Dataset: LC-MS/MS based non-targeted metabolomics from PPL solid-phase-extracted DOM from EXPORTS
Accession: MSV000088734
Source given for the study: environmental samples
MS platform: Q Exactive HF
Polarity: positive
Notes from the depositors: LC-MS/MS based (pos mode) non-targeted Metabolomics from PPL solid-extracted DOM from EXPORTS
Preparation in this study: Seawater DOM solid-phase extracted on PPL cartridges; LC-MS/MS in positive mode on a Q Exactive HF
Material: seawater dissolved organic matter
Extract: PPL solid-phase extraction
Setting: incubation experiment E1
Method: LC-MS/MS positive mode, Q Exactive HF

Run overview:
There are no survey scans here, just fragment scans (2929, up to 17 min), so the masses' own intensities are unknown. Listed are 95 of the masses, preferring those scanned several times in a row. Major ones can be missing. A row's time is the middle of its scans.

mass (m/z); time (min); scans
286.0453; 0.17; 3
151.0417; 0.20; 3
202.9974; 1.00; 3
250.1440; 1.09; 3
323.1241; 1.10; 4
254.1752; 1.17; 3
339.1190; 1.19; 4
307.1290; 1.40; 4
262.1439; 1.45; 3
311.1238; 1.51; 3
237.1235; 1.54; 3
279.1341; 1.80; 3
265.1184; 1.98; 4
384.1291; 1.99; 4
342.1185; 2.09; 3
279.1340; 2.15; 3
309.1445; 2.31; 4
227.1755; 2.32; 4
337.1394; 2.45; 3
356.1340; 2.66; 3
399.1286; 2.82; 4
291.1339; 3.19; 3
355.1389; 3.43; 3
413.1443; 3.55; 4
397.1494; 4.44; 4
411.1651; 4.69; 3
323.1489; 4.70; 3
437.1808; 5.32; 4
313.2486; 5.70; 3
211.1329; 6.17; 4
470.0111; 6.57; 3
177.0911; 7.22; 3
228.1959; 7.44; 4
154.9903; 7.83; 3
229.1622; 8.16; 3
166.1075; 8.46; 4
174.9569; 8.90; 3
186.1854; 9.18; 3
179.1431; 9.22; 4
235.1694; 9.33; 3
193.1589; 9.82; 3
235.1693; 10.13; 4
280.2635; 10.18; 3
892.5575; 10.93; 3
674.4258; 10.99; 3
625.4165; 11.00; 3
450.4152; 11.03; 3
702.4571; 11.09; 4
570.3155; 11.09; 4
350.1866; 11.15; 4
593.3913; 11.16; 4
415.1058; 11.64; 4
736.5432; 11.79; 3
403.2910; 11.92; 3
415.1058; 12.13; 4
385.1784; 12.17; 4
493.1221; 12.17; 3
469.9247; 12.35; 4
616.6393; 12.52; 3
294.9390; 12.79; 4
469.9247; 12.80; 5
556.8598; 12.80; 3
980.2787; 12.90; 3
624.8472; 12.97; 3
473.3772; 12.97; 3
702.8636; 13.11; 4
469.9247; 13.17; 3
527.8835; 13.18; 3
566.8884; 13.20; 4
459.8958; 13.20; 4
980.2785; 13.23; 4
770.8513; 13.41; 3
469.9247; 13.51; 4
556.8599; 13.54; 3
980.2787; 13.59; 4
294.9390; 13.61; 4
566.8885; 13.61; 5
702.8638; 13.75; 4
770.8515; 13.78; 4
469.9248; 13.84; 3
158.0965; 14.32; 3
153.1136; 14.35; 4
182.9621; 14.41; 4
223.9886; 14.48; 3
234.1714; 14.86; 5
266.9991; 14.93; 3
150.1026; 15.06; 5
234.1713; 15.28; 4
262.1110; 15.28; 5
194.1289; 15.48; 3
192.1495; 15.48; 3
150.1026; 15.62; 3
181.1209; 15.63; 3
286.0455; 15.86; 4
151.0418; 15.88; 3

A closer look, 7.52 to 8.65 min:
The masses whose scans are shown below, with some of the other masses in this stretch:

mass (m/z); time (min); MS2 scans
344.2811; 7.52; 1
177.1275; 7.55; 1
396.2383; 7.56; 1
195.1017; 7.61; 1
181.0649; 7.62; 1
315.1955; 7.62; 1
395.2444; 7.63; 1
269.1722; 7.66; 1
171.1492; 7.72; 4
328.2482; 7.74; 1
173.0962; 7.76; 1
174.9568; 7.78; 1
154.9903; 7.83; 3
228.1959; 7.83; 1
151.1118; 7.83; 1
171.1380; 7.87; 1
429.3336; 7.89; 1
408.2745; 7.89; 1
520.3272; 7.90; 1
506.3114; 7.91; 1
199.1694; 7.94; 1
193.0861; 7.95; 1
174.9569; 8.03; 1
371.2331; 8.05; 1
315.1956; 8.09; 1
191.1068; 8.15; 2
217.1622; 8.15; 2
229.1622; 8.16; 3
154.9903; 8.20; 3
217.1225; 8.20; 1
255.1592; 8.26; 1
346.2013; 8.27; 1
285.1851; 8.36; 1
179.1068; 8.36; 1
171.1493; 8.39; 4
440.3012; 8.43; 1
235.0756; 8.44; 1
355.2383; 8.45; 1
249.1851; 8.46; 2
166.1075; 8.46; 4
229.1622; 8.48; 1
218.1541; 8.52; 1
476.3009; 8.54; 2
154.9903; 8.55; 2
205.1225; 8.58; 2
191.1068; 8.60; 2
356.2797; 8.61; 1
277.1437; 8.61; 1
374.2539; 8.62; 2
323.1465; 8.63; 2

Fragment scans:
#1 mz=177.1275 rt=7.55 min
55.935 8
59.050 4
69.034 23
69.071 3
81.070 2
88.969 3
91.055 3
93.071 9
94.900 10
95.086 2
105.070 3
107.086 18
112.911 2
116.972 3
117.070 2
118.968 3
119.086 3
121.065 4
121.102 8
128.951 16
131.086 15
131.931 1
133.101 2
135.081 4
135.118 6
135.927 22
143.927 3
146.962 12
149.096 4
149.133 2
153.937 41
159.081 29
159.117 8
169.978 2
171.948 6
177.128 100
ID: Ion C12H17O+, likely [M+H]+ of C12H16O; structure open.

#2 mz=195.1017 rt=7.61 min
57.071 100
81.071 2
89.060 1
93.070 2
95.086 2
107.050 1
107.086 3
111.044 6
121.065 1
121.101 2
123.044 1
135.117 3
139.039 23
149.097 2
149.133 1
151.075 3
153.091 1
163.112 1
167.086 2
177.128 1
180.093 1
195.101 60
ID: Ion C11H15O3+, likely [M+H]+ of C11H14O3; structure open. Confidence 0.95.
Annotated peaks: 195.101 C11H15O3+ (precursor); 139.039 C7H7O3+; 111.044 C6H7O2+; 57.071 C4H9+

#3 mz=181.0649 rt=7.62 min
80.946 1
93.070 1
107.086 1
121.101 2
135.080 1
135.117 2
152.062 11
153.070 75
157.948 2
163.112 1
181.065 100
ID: The ion is C13H9O+. Confidence 1.00.
Annotated peaks: 181.065 C13H9O+ (precursor); 153.070 C12H9+; 152.062 C12H8+•

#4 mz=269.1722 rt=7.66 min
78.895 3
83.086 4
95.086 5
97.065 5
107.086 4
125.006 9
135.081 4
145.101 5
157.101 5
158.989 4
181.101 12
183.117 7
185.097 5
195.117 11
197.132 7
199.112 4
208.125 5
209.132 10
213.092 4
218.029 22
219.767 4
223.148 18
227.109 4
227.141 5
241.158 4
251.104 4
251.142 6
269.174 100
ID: Small ions: 83.086 C6H11+. No formula scored well. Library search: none.

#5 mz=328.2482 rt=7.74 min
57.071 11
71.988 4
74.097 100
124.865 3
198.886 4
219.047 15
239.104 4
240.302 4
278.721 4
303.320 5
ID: The ion is C18H34NO4+. A better scan would help confirm this. Confidence 0.95.
Annotated peaks: 74.097 C4H12N+; 57.071 C4H9+

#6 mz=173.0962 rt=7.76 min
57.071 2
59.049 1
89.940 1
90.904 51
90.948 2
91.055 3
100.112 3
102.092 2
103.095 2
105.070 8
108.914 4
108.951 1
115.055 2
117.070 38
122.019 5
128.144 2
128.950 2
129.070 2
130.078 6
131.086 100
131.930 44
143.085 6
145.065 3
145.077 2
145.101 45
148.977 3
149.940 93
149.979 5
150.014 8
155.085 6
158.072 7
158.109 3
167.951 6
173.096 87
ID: The ion is C12H13O+.

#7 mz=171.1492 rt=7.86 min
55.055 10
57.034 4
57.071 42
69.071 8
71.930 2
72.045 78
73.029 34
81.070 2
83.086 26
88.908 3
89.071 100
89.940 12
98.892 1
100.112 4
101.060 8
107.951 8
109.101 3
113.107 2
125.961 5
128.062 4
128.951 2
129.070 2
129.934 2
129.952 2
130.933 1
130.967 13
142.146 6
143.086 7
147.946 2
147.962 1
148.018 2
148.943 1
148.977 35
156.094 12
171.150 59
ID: Ion C9H19N2O+, likely [M+H]+ of C9H18N2O; structure open. Confidence 0.93.
Annotated peaks: 171.150 C9H19N2O+ (precursor); 89.071 C3H9N2O+; 83.086 C6H11+; 72.045 C3H6NO+; 69.071 C5H9+; 57.071 C4H9+; 55.055 C4H7+
Chance of each structure for C9H18N2O [M+H]+: 26% 3-Cyclohexyl-1,1-dimethylurea, CN(C)C(=O)NC1CCCCC1; 74% something else

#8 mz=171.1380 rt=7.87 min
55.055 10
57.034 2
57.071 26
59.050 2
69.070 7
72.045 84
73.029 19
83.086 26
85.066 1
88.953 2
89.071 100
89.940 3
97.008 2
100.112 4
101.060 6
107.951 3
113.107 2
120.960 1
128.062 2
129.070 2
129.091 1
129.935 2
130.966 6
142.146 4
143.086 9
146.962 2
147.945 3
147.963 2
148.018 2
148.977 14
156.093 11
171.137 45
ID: Ion C10H19O2+, likely [M+H]+ of C10H18O2; structure open. Some main peaks are unassigned, so the spectrum may be mixed.

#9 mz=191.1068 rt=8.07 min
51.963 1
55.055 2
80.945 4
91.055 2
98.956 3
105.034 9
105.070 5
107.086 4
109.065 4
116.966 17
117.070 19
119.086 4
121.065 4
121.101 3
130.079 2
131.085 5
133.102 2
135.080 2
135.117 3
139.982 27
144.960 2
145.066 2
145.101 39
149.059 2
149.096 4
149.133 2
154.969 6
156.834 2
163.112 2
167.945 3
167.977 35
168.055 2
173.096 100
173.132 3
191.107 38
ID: The ion is C12H15O2+. Confidence 1.00.
Annotated peaks: 191.107 C12H15O2+ (precursor); 173.096 C12H13O+; 149.096 C10H13O+; 145.101 C11H13+; 131.085 C10H11+; 121.065 C8H9O+; 117.070 C9H9+; 109.065 C7H9O+; 107.086 C8H11+; 105.070 C8H9+; 105.034 C7H5O+
Chance of each structure for C12H14O2 [M+H]+: 14% Ligustilide, CCCC=C1OC(=O)C2=C1CCC=C2; 86% something else

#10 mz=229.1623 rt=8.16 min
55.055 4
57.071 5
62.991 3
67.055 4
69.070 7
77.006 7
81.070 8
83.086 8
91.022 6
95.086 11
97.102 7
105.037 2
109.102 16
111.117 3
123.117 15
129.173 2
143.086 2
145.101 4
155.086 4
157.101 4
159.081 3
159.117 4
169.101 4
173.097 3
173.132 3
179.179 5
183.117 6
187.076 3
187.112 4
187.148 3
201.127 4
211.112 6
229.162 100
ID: Ion formula probably C13H25OS+. Confidence 0.56.
Annotated peaks: 229.162 C13H25OS+ (precursor); 179.179 C13H23+; 123.117 C9H15+; 111.117 C8H15+; 109.102 C8H13+; 105.037 C4H9OS+; 97.102 C7H13+; 95.086 C7H11+; 91.022 C3H7OS+; 83.086 C6H11+; 81.070 C6H9+; 77.006 C2H5OS+; 69.070 C5H9+; 67.055 C5H7+; 62.991 CH3OS+; 57.071 C4H9+; 55.055 C4H7+

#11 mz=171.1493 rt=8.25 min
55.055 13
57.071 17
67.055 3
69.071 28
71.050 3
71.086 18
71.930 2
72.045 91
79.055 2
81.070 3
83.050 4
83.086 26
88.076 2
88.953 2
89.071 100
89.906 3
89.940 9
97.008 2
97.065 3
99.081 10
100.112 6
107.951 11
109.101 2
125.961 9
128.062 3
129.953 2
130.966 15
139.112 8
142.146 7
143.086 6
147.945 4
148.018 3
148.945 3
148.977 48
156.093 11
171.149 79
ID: Ion C9H19N2O+, likely [M+H]+ of C9H18N2O; structure open. Confidence 0.93.
Annotated peaks: 171.149 C9H19N2O+ (precursor); 100.112 C6H14N+; 99.081 C6H11O+; 89.071 C3H9N2O+; 83.086 C6H11+; 72.045 C3H6NO+; 71.086 C5H11+; 69.071 C5H9+; 57.071 C4H9+; 55.055 C4H7+
Chance of each structure for C9H18N2O [M+H]+: 26% 3-Cyclohexyl-1,1-dimethylurea, CN(C)C(=O)NC1CCCCC1; 74% something else

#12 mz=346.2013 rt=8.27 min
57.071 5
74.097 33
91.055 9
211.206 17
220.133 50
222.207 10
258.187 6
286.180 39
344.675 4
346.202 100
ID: The ion is C20H28NO4+. Confidence 0.99.
Annotated peaks: 346.202 C20H28NO4+ (precursor); 286.180 C18H24NO2+; 220.133 C13H18NO2+; 91.055 C7H7+; 74.097 C4H12N+; 57.071 C4H9+

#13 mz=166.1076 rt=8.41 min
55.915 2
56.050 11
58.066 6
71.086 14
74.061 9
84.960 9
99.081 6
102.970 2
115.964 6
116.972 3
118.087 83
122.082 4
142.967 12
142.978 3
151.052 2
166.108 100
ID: The ion is C6H16NO4+. Confidence 0.93.
Annotated peaks: 166.108 C6H16NO4+ (precursor); 122.082 C4H12NO3+; 118.087 C5H12NO2+; 74.061 C3H8NO+; 71.086 C5H11+; 58.066 C3H8N+; 56.050 C3H6N+
Chance of each structure for C6H15NO4 [M+H]+: 48% 2-hydroxy-N,N-bis(2-hydroxyethyl)ethanamine oxide, [O-][N+](CCO)(CCO)CCO; 52% something else

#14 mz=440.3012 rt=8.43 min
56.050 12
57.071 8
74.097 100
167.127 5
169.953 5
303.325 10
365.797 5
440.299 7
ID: Ion formula probably C24H42NO6+. Confidence 0.57.
Annotated peaks: 440.299 C24H42NO6+ (precursor); 74.097 C4H12N+; 57.071 C4H9+; 56.050 C3H6N+

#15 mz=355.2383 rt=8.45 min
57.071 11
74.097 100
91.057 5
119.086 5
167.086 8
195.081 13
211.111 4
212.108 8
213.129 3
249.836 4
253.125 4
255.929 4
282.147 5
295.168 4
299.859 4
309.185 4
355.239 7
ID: The ion is C22H31N2O2+. Confidence 0.98.
Annotated peaks: 355.239 C22H31N2O2+ (precursor); 212.108 C14H14NO+; 211.111 C15H15O+; 195.081 C14H11O+; 167.086 C13H11+; 119.086 C9H11+; 74.097 C4H12N+; 57.071 C4H9+

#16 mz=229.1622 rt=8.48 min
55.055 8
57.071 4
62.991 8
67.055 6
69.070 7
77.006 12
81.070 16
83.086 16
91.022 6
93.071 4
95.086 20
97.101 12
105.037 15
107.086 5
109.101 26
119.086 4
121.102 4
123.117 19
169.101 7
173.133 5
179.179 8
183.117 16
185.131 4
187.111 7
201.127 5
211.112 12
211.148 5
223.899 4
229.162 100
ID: Ion formula probably C13H25OS+. Confidence 0.56.
Annotated peaks: 229.162 C13H25OS+ (precursor); 179.179 C13H23+; 123.117 C9H15+; 121.102 C9H13+; 119.086 C9H11+; 109.101 C8H13+; 107.086 C8H11+; 105.037 C4H9OS+; 97.101 C7H13+; 95.086 C7H11+; 93.071 C7H9+; 91.022 C3H7OS+; 83.086 C6H11+; 81.070 C6H9+; 77.006 C2H5OS+; 69.070 C5H9+; 67.055 C5H7+; 62.991 CH3OS+; 57.071 C4H9+; 55.055 C4H7+

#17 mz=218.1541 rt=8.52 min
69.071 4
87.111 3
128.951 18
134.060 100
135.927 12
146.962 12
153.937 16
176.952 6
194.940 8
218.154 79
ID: Ion C14H20NO+, likely [M+H]+ of C14H19NO; structure open. Confidence 0.95.
Annotated peaks: 218.154 C14H20NO+ (precursor); 134.060 C8H8NO+
Chance of each structure for C14H19NO [M+H]+: 13% 1-(3-methylbut-2-enyl)-3,4-dihydro-2H-quinolin-6-ol, CC(C)=CCN1CCCc2cc(O)ccc21; 87% something else

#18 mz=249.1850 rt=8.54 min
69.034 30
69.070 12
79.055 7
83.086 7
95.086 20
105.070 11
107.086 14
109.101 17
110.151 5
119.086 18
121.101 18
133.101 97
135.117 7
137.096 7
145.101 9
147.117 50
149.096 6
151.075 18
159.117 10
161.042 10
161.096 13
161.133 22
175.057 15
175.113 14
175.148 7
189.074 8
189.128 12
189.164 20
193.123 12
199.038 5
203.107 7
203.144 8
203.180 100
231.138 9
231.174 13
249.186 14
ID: Ion C16H25O2+, likely [M+H]+ of C16H24O2; structure open. Confidence 0.86.
Annotated peaks: 249.186 C16H25O2+ (precursor); 231.174 C16H23O+; 203.180 C15H23+; 203.144 C14H19O+; 193.123 C12H17O2+; 189.164 C14H21+; 189.128 C13H17O+; 175.148 C13H19+; 175.113 C12H15O+; 161.133 C12H17+; 161.096 C11H13O+; 159.117 C12H15+; 151.075 C9H11O2+; 149.096 C10H13O+; 147.117 C11H15+; 145.101 C11H13+; 137.096 C9H13O+; 135.117 C10H15+; 133.101 C10H13+; 121.101 C9H13+; 119.086 C9H11+; 109.101 C8H13+; 107.086 C8H11+; 105.070 C8H9+; 95.086 C7H11+; 83.086 C6H11+; 79.055 C6H7+; 69.070 C5H9+; 69.034 C4H5O+

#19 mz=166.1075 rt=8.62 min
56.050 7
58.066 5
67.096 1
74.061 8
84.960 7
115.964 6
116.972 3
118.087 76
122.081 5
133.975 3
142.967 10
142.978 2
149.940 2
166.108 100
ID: The ion is C6H16NO4+. Confidence 0.93.
Annotated peaks: 166.108 C6H16NO4+ (precursor); 122.081 C4H12NO3+; 118.087 C5H12NO2+; 74.061 C3H8NO+; 58.066 C3H8N+; 56.050 C3H6N+
Chance of each structure for C6H15NO4 [M+H]+: 48% 2-hydroxy-N,N-bis(2-hydroxyethyl)ethanamine oxide, [O-][N+](CCO)(CCO)CCO; 52% something else

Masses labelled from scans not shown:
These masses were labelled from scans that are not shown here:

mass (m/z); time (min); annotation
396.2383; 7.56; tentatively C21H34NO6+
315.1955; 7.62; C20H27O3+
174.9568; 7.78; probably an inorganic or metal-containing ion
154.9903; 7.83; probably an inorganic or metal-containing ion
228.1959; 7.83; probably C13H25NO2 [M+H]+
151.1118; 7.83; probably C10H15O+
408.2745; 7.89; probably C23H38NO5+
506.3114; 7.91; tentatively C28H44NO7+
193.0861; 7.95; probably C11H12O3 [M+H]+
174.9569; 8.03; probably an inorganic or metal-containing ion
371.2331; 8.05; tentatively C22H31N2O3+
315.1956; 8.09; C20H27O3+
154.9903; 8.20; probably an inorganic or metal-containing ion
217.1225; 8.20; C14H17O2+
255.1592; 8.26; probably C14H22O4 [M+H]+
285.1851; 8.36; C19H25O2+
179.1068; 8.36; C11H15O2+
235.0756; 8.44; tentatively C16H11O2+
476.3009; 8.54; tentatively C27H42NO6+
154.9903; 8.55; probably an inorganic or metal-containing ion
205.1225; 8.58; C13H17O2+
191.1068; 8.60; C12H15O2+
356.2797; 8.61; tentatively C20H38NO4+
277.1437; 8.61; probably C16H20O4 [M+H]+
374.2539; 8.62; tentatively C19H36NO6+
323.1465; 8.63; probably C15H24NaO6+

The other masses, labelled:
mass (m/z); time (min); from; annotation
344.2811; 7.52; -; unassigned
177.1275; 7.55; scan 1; probably C12H16O [M+H]+
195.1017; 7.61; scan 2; probably C11H14O3 [M+H]+
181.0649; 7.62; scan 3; C13H9O+
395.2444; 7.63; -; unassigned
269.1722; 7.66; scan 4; unassigned
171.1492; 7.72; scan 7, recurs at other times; probably C9H18N2O [M+H]+ (perhaps background, or a peak's tail)
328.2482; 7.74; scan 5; probably C18H34NO4+
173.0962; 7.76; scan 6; probably C12H13O+
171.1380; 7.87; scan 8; probably C10H18O2 [M+H]+ (the spectrum may be mixed)
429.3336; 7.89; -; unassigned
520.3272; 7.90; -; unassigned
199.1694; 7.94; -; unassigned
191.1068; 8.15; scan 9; C12H15O2+
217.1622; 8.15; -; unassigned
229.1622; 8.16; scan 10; tentatively C13H25OS+
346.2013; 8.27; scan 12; C20H28NO4+
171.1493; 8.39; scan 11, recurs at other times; probably C9H18N2O [M+H]+ (perhaps background, or a peak's tail)
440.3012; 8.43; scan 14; tentatively C24H42NO6+
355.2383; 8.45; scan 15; C22H31N2O2+
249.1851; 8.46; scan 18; probably C16H24O2 [M+H]+
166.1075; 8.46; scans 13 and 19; C6H16NO4+
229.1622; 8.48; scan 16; tentatively C13H25OS+
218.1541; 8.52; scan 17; probably C14H19NO [M+H]+